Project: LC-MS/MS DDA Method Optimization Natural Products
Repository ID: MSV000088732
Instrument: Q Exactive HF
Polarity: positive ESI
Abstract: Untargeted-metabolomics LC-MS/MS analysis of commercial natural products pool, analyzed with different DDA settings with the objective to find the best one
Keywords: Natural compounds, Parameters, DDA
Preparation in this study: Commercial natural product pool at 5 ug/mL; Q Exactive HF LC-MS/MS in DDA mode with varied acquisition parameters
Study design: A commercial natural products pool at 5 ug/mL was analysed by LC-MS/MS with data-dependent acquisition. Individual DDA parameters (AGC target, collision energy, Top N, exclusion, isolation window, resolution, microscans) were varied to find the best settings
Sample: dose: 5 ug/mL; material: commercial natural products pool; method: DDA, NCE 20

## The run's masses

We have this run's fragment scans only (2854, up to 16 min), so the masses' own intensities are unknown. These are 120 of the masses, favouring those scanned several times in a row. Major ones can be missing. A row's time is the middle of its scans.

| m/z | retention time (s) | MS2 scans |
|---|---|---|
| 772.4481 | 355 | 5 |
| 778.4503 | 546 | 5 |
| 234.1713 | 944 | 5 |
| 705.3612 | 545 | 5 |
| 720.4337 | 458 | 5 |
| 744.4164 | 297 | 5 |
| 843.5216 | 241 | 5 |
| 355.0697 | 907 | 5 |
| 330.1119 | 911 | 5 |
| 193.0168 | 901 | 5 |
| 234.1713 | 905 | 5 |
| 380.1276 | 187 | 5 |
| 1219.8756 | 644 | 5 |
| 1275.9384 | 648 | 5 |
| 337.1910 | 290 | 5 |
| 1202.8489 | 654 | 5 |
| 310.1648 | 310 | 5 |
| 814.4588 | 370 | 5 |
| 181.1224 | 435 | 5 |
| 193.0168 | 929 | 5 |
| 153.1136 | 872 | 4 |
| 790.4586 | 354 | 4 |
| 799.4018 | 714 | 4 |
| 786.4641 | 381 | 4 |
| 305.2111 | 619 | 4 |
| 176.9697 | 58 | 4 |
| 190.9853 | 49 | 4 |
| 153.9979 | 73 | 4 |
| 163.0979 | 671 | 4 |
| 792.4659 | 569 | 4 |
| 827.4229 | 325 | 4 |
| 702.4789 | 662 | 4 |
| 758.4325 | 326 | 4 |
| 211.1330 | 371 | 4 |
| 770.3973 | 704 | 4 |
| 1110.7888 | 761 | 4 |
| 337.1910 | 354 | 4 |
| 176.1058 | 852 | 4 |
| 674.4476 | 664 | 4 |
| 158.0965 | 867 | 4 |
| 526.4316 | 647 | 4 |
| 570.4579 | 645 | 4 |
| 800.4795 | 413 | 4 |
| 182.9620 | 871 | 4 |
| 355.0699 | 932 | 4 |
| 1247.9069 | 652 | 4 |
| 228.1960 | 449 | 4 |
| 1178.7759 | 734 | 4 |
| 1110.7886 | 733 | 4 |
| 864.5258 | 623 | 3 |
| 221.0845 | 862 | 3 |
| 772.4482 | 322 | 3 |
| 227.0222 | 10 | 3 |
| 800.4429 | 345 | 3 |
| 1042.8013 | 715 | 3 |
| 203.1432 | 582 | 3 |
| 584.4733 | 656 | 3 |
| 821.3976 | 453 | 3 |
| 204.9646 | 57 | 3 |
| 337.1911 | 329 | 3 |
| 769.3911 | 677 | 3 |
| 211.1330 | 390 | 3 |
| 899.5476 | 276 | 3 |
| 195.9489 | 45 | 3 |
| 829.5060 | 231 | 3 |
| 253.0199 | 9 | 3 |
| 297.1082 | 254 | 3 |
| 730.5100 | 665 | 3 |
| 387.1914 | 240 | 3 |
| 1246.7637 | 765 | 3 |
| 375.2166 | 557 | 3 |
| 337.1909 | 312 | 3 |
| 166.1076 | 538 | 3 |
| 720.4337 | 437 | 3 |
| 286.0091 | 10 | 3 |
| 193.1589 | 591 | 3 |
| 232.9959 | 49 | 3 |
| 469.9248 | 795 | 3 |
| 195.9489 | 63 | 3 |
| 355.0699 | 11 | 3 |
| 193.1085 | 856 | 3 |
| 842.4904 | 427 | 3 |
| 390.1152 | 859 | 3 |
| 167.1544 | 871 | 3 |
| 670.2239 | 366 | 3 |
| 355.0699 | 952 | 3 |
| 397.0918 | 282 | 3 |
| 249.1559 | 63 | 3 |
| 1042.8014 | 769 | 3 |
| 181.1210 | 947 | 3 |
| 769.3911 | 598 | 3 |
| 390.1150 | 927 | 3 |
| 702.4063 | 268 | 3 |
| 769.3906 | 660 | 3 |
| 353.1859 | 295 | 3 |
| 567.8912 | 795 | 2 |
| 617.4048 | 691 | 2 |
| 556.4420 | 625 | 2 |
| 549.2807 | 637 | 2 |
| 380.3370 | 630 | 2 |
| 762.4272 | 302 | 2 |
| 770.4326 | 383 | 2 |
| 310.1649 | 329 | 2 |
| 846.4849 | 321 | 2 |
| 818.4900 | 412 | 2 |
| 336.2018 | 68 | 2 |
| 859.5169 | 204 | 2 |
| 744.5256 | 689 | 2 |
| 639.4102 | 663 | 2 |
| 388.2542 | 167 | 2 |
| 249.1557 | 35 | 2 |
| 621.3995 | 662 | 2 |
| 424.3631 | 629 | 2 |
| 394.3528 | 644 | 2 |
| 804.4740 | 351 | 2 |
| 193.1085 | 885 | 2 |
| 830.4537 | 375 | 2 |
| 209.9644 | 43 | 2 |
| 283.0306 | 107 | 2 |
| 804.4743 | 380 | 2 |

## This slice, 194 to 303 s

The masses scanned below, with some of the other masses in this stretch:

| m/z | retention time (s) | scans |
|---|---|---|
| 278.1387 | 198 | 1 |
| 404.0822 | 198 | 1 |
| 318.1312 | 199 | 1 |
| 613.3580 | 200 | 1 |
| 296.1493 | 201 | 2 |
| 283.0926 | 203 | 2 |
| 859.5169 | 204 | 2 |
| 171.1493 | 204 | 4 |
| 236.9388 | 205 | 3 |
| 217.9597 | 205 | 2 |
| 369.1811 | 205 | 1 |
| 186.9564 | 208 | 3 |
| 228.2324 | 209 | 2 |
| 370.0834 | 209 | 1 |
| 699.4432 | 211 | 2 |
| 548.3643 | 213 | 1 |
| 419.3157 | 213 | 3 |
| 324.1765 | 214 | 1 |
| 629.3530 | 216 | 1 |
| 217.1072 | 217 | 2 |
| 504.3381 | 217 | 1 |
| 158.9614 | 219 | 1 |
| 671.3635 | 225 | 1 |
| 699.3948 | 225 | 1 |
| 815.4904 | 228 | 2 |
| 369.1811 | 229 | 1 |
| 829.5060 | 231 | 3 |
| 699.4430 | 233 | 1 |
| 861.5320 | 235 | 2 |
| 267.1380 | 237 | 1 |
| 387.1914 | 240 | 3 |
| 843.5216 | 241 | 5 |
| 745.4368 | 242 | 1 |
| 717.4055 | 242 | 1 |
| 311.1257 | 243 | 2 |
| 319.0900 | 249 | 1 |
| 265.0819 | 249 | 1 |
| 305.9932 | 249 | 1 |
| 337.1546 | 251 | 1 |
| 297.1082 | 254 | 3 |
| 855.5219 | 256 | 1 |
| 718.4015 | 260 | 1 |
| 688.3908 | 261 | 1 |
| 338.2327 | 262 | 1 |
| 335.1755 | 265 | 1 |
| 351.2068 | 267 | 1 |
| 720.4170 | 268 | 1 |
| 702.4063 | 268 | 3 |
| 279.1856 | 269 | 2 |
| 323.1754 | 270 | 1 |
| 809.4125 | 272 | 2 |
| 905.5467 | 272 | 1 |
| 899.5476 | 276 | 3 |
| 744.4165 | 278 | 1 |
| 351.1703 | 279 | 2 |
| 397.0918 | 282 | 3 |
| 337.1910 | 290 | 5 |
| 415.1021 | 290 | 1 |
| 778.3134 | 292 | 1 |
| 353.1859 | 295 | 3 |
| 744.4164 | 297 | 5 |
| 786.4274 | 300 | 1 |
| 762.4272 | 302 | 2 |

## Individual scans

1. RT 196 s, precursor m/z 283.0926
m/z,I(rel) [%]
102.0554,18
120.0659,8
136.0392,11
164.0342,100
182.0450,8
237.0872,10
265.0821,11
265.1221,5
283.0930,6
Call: Tentatively N-(3-formamido-2-hydroxybenzoyl)-l-threonine, CC(O)C(NC(=O)c1cccc(NC=O)c1O)C(=O)O or a related isomer (C12H14N2O6, [M+H]+). Confidence 0.50. Likely class: Benzene and substituted derivatives.
Structure candidates for C12H14N2O6 [M+H]+, most likely first: N-(3-formamido-2-hydroxybenzoyl)-l-threonine, CC(O)C(NC(=O)c1cccc(NC=O)c1O)C(=O)O 0.35 | COC(=O)C(CO)NC(=O)c1cccc(NC=O)c1O 0.05 | CC(OC(=O)c1cccc(NC=O)c1O)C(N)C(=O)O (in silico) 0.04 | none of these 0.56
Peak formulas, by exact mass: 102.0554 C4H8NO2+ (C8H7NO4 lost) | 120.0659 C4H10NO3+ (C8H5NO3 lost) | 136.0392 C7H6NO2+ (C5H9NO4 lost) | 164.0342 C8H6NO3+ (C4H9NO3 lost) | 182.0450 C8H8NO4+ (C4H7NO2 lost) | 237.0872 C11H13N2O4+ (CH2O2 lost) | 265.0821 C12H13N2O5+ (H2O lost) | 283.0930 C12H15N2O6+ (precursor)

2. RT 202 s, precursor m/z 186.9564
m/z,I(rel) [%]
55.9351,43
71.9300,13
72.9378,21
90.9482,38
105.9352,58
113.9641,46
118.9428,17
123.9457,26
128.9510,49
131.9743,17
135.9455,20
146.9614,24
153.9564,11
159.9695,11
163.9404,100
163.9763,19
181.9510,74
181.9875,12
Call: Reads as inorganic or metal-containing ion. Confidence 0.80.

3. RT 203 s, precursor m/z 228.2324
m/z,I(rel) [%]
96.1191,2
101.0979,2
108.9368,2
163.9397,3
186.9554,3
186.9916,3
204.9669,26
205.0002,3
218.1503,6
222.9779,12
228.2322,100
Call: Best ion formula, uncertain: C14H30NO+. This scan alone may not settle the call.

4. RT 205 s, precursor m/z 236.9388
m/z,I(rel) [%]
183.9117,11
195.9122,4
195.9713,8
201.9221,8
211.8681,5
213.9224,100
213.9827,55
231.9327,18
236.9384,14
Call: Reads as inorganic or metal-containing ion. Confidence 0.80.

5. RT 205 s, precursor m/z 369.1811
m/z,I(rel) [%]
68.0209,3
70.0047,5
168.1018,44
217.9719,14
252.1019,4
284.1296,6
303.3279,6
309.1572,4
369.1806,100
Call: Likely formula C21H24N2O4 ([M+H]+, ion C21H25N2O4+). Confidence 0.74.
Peak formulas, by exact mass: 168.1018 C9H14NO2+ | 252.1019 C16H14NO2+ (C5H11NO2 lost) | 369.1806 C21H25N2O4+ (precursor)

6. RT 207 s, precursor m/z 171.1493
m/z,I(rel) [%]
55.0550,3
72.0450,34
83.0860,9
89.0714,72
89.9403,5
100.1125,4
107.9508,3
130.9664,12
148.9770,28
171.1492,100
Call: [M+H]+ of C9H18N2O; best candidate, uncertain: 3-Cyclohexyl-1,1-dimethylurea, CN(C)C(=O)NC1CCCCC1. Confidence 0.58.
Structure candidates for C9H18N2O [M+H]+, most likely first: 3-Cyclohexyl-1,1-dimethylurea, CN(C)C(=O)NC1CCCCC1 0.58 | none of these 0.42
Peak formulas, by exact mass: 55.0550 C4H7+ (C5H12N2O lost) | 72.0450 C3H6NO+ (C6H13N lost) | 83.0860 C6H11+ (C3H8N2O lost) | 89.0714 C3H9N2O+ (C6H10 lost) | 100.1125 C6H14N+ (C3H5NO lost) | 171.1492 C9H19N2O+ (precursor)

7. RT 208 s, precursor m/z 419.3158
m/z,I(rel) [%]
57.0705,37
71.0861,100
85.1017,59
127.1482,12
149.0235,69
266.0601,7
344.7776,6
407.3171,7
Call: Likely formula C26H42O4 ([M+H]+, ion C26H43O4+). Confidence 0.97. Likely class: Benzene and substituted derivatives.
Peak formulas, by exact mass: 57.0705 C4H9+ | 71.0861 C5H11+ | 85.1017 C6H13+ | 127.1482 C9H19+ | 149.0235 C8H5O3+

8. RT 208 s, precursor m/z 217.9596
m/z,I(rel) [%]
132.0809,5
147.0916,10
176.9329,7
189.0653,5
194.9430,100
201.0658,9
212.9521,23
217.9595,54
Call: Reads as inorganic or metal-containing ion. Confidence 0.80.

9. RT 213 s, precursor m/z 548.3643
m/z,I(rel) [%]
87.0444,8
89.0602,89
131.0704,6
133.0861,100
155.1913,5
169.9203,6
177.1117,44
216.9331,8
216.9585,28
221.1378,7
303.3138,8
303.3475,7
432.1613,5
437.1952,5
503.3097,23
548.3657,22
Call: Likely formula C24H50O12 ([M+NH4]+, ion C24H54NO12+). Confidence 0.91. Likely class: Organooxygen compounds.
Structure candidates for C24H50O12 [M+NH4]+, most likely first: CCOCCOCCOCCOCCOCCOCCOCCOCCOCCOCCOCCO (in silico) 0.13 | none of these 0.87
Peak formulas, by exact mass: 87.0444 C4H7O2+ | 89.0602 C4H9O2+ | 131.0704 C6H11O3+ | 133.0861 C6H13O3+ | 177.1117 C8H17O4+ | 221.1378 C10H21O5+ | 548.3657 C24H54NO12+ (precursor)

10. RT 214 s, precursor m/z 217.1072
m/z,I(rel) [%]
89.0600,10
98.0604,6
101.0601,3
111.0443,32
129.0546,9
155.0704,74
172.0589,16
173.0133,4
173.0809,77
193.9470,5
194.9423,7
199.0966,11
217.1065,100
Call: [M+H]+ of C10H16O5; best candidate, uncertain: Lactone G (AA-DEG), O=C1CCCCC(=O)OCCOCCO1. Confidence 0.60.
Structure candidates for C10H16O5 [M+H]+, most likely first: Lactone G (AA-DEG), O=C1CCCCC(=O)OCCOCCO1 0.60 | none of these 0.40
Peak formulas, by exact mass: 89.0600 C4H9O2+ (C6H8O3 lost) | 101.0601 C5H9O2+ (C5H8O3 lost) | 111.0443 C6H7O2+ (C4H10O3 lost) | 129.0546 C6H9O3+ (C4H8O2 lost) | 155.0704 C8H11O3+ (C2H6O2 lost) | 173.0809 C8H13O4+ (C2H4O lost) | 199.0966 C10H15O4+ (H2O lost) | 217.1065 C10H17O5+ (precursor)

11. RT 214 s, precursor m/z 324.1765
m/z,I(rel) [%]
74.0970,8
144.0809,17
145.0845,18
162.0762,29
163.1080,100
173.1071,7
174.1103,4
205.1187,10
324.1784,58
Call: Likely formula C12H25N3O7 ([M+H]+, ion C12H26N3O7+). Confidence 0.91. Likely class: Organooxygen compounds.
Structure candidates for C12H25N3O7 [M+H]+, most likely first: 4-O-(6-Amino-6-deoxy-glucopyranosyl)-2-deoxy-streptamine, NCC1OC(OC2C(N)CC(N)C(O)C2O)C(O)C(O)C1O 0.28 | Paromamine, NC1CC(N)C(OC2OC(CO)C(O)C(O)C2N)C(O)C1O 0.24 | Tobramycin, fragment AB or degraded, NC1CC(N)C(OC2OC(CO)C(O)C(N)C2O)C(O)C1O 0.04 | none of these 0.44
Peak formulas, by exact mass: 74.0970 C4H12N+ | 144.0809 C10H10N+ | 162.0762 C6H12NO4+ (C6H14N2O3 lost) | 163.1080 C6H15N2O3+ (C6H11NO4 lost) | 173.1071 C11H13N2+ | 205.1187 C8H17N2O4+ (C4H9NO3 lost) | 324.1784 C12H26N3O7+ (precursor)

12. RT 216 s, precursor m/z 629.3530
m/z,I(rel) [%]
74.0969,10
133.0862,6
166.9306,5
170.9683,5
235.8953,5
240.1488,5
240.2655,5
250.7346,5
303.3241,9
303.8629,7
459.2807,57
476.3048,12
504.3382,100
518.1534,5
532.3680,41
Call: By mass alone: 133.0862 C6H13O3+, 74.0969 C4H12N+.

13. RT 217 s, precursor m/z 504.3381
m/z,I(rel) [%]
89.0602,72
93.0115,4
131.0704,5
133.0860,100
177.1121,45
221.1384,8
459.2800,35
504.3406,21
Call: [M+NH4]+ of C22H46O11; best candidate, uncertain: CCOCCOCCOCCOCCOCCOCCOCCOCCOCCOCCO. Confidence 0.63. Likely class: Organooxygen compounds.
Structure candidates for C22H46O11 [M+NH4]+, most likely first: CCOCCOCCOCCOCCOCCOCCOCCOCCOCCOCCO 0.63 | OCCOCCOCCOCCOCCCCOCCOCCOCCOCCOCCO 0.03 | none of these 0.34
Peak formulas, by exact mass: 89.0602 C4H9O2+ | 131.0704 C6H11O3+ | 133.0860 C6H13O3+ | 177.1121 C8H17O4+ | 221.1384 C10H21O5+ | 459.2800 C20H43O11+ (C2H7N lost) | 504.3406 C22H50NO11+ (precursor)

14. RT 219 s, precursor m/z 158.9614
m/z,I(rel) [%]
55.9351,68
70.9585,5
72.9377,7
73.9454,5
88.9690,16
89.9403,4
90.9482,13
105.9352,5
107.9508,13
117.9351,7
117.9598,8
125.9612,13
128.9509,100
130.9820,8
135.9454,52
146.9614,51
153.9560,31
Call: Reads as salt cluster ion. Confidence 0.80.

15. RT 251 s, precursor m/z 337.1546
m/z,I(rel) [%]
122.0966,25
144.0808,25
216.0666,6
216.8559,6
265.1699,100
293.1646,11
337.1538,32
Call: Likely formula C20H20N2O3 ([M+H]+, ion C20H21N2O3+). Confidence 0.71.
Peak formulas, by exact mass: 122.0966 C8H12N+ | 144.0808 C10H10N+ (C10H11NO3 lost) | 216.0666 C12H10NO3+ (C8H11N lost) | 265.1699 C18H21N2+ (C2O3 lost) | 293.1646 C19H21N2O+ (CO2 lost) | 337.1538 C20H21N2O3+ (precursor)

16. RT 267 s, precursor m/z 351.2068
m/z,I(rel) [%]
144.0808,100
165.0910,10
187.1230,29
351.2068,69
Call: Composition C22H27N2O2+; not identified further. Confidence 0.99.
Peak formulas, by exact mass: 144.0808 C10H10N+ | 165.0910 C10H13O2+ (C12H14N2 lost) | 187.1230 C12H15N2+ (C10H12O2 lost) | 351.2068 C22H27N2O2+ (precursor)

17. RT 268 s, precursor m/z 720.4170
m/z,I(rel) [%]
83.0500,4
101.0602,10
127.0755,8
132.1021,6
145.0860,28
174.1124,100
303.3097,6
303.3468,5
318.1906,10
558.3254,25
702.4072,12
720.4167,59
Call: Likely formula C35H61NO14 ([M+H]+, ion C35H62NO14+). Confidence 0.89.
Peak formulas, by exact mass: 83.0500 C5H7O+ | 101.0602 C5H9O2+ | 127.0755 C7H11O2+ | 132.1021 C6H14NO2+ | 145.0860 C7H13O3+ | 174.1124 C8H16NO3+ | 318.1906 C15H28NO6+ | 702.4072 C35H60NO13+ (H2O lost) | 720.4167 C35H62NO14+ (precursor)

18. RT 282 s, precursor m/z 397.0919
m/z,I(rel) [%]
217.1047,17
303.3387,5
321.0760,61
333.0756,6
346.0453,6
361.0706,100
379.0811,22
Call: Composition C21H17O8+; not identified further. Confidence 1.00. Likely class: Naphthacenes.
Peak formulas, by exact mass: 321.0760 C19H13O5+ (C2H4O3 lost) | 333.0756 C20H13O5+ (CH2O2 + H2O lost) | 361.0706 C21H13O6+ (2 H2O lost) | 379.0811 C21H15O7+ (H2O lost)

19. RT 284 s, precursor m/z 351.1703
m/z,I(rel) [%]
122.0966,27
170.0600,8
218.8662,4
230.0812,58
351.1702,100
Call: Composition C21H23N2O3+; not identified further. Confidence 0.99.
Peak formulas, by exact mass: 122.0966 C8H12N+ | 170.0600 C11H8NO+ (C10H15NO2 lost) | 230.0812 C13H12NO3+ (C8H11N lost) | 351.1702 C21H23N2O3+ (precursor)

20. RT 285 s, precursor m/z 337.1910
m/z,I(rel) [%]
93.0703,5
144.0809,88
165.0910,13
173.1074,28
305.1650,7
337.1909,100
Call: Composition C21H25N2O2+; not identified further. Confidence 1.00.
Peak formulas, by exact mass: 93.0703 C7H9+ | 144.0809 C10H10N+ (C11H15NO2 lost) | 165.0910 C10H13O2+ (C11H12N2 lost) | 173.1074 C11H13N2+ (C10H12O2 lost) | 305.1650 C20H21N2O+ (CH4O lost) | 337.1909 C21H25N2O2+ (precursor)

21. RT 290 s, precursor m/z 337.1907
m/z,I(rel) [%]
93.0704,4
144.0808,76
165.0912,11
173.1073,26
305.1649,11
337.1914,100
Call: Composition C21H25N2O2+; not identified further. Confidence 1.00.
Peak formulas, by exact mass: 93.0704 C7H9+ | 144.0808 C10H10N+ (C11H15NO2 lost) | 165.0912 C10H13O2+ (C11H12N2 lost) | 173.1073 C11H13N2+ (C10H12O2 lost) | 305.1649 C20H21N2O+ (CH4O lost) | 337.1914 C21H25N2O2+ (precursor)

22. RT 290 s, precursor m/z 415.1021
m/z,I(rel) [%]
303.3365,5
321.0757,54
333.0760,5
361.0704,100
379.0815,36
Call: Composition C21H19O9+; not identified further. Confidence 0.99.
Peak formulas, by exact mass: 321.0757 C19H13O5+ (C2H6O4 lost) | 333.0760 C20H13O5+ | 361.0704 C21H13O6+ (3 H2O lost) | 379.0815 C21H15O7+ (2 H2O lost)

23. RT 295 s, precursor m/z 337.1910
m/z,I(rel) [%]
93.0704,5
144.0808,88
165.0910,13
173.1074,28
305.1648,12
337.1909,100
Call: Composition C21H25N2O2+; not identified further. Confidence 1.00.
Peak formulas, by exact mass: 93.0704 C7H9+ | 144.0808 C10H10N+ (C11H15NO2 lost) | 165.0910 C10H13O2+ (C11H12N2 lost) | 173.1074 C11H13N2+ (C10H12O2 lost) | 305.1648 C20H21N2O+ (CH4O lost) | 337.1909 C21H25N2O2+ (precursor)

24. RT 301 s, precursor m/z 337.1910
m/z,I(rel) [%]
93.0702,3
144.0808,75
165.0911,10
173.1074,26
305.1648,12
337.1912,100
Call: Composition C21H25N2O2+; not identified further. Confidence 1.00. Likely class: Ibogan-type alkaloids.
Peak formulas, by exact mass: 93.0702 C7H9+ | 144.0808 C10H10N+ (C11H15NO2 lost) | 165.0911 C10H13O2+ (C11H12N2 lost) | 173.1074 C11H13N2+ (C10H12O2 lost) | 305.1648 C20H21N2O+ (CH4O lost) | 337.1912 C21H25N2O2+ (precursor)

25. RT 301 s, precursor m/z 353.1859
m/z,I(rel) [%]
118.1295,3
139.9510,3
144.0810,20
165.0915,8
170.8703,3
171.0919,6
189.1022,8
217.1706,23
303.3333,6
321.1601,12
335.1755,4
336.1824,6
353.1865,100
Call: Likely formula C21H24N2O3 ([M+H]+, ion C21H25N2O3+). Confidence 0.80.
Structure candidates for C21H24N2O3 [M+H]+, most likely first: COC(=O)C1=CN2CCc3c([nH]c4ccccc34)C2C2C1CC(O)C2C 0.17 | CCC1=CC2CC3(C(=O)OC)c4[nH]c5ccccc5c4CC[N+]([O-])(C2)C13 (in silico) 0.03 | none of these 0.80
Peak formulas, by exact mass: 144.0810 C10H10N+ | 165.0915 C10H13O2+ (C11H12N2O lost) | 171.0919 C11H11N2+ (C10H14O3 lost) | 189.1022 C11H13N2O+ (C10H12O2 lost) | 217.1706 C14H21N2+ (C7H4O3 lost) | 321.1601 C20H21N2O2+ (CH4O lost) | 335.1755 C21H23N2O2+ (H2O lost) | 336.1824 C21H24N2O2+• | 353.1865 C21H25N2O3+ (precursor)

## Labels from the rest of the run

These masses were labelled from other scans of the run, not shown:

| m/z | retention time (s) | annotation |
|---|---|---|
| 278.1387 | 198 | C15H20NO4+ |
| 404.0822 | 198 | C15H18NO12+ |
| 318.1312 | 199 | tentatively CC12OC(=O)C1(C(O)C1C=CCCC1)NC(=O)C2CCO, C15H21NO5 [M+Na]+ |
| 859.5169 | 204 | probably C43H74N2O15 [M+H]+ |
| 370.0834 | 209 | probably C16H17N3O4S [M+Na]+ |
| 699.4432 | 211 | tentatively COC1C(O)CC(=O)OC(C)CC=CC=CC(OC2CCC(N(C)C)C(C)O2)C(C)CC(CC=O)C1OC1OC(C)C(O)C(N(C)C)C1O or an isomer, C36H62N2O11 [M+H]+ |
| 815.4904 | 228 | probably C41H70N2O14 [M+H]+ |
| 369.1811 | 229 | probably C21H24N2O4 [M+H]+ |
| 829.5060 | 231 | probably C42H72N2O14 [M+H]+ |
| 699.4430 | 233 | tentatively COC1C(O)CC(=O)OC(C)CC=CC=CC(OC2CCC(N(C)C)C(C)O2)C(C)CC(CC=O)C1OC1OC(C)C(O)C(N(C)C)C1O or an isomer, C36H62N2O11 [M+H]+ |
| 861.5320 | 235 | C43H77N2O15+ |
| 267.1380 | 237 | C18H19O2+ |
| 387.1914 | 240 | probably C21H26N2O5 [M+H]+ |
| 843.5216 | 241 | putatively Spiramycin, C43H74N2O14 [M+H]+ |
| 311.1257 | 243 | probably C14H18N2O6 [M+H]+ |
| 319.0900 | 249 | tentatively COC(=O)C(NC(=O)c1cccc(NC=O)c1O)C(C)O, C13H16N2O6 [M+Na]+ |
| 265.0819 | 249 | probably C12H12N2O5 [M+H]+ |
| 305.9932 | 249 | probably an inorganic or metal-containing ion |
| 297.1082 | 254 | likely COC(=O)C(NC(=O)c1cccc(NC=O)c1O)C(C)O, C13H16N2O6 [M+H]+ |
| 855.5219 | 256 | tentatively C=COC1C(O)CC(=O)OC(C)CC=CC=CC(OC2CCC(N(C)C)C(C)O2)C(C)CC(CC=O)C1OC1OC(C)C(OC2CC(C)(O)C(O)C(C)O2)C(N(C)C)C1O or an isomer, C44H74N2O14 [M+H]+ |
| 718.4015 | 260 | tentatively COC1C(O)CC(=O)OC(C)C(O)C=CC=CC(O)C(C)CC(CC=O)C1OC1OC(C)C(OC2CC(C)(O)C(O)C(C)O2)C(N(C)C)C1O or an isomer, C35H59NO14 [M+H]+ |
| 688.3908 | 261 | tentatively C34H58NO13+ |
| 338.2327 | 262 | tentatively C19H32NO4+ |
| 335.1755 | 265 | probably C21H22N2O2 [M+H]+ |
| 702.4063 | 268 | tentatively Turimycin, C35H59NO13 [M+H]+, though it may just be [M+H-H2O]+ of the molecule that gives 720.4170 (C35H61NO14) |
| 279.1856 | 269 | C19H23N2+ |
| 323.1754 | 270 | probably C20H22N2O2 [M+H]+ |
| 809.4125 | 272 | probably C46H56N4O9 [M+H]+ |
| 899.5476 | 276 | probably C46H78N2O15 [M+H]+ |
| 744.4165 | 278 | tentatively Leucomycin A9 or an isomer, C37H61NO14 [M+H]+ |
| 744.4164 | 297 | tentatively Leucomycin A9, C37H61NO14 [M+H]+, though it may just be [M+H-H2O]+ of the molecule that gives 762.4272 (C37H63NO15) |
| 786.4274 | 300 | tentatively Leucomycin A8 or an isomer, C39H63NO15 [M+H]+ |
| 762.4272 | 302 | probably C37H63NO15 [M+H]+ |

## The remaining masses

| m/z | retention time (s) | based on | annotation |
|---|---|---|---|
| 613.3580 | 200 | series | likely an ethoxylated polymer, one of a series 44.026 Da apart in neutral mass |
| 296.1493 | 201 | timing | probably [M+H]+ of the molecule that gives 318.1312 (tentatively CC12OC(=O)C1(C(O)C1C=CCCC1)NC(=O)C2CCO) |
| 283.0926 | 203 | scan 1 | tentatively N-(3-formamido-2-hydroxybenzoyl)-l-threonine or an isomer, C12H14N2O6 [M+H]+ |
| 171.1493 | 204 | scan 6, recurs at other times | tentatively 3-Cyclohexyl-1,1-dimethylurea, C9H18N2O [M+H]+ (perhaps background, or a peak's tail) |
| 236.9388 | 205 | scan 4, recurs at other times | probably an inorganic or metal-containing ion (perhaps background, or a peak's tail) |
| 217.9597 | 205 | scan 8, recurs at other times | probably an inorganic or metal-containing ion (perhaps background, or a peak's tail) |
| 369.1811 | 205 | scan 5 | probably C21H24N2O4 [M+H]+ |
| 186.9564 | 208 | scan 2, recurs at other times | probably an inorganic or metal-containing ion (perhaps background, or a peak's tail) |
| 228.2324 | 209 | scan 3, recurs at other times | tentatively C14H30NO+ (perhaps background, or a peak's tail) |
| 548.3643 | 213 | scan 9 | probably C24H50O12 [M+NH4]+ |
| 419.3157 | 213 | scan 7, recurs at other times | probably C26H42O4 [M+H]+ (perhaps background, or a peak's tail) |
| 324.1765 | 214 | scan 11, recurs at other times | probably C12H25N3O7 [M+H]+ (perhaps background, or a peak's tail) |
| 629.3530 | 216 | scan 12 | unknown |
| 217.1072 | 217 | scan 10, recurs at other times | tentatively Lactone G (AA-DEG), C10H16O5 [M+H]+, usually a lab contaminant (perhaps background, or a peak's tail) |
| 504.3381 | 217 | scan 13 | tentatively CCOCCOCCOCCOCCOCCOCCOCCOCCOCCOCCO, C22H46O11 [M+NH4]+, usually a lab contaminant |
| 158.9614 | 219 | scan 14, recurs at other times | probably a salt cluster ion (perhaps background, or a peak's tail) |
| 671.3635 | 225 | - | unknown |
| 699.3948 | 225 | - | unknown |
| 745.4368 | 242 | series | likely an ethoxylated polymer, one of a series 44.026 Da apart in neutral mass |
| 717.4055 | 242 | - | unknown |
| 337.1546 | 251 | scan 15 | probably C20H20N2O3 [M+H]+ |
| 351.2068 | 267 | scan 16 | C22H27N2O2+ |
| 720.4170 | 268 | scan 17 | probably C35H61NO14 [M+H]+ |
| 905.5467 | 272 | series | likely an ethoxylated polymer, one of a series 44.026 Da apart in neutral mass |
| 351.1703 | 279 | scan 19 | C21H23N2O3+ |
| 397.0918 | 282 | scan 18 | C21H17O8+ |
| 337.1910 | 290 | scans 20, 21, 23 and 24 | C21H25N2O2+ |
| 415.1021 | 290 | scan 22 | C21H19O9+ |
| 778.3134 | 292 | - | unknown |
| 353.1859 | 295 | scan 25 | probably C21H24N2O3 [M+H]+ |

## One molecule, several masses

- At 199 s, 2 masses probably come from one molecule, tentatively CC12OC(=O)C1(C(O)C1C=CCCC1)NC(=O)C2CCO (C15H21NO5): 318.1312 [M+Na]+ and 296.1493 [M+H]+.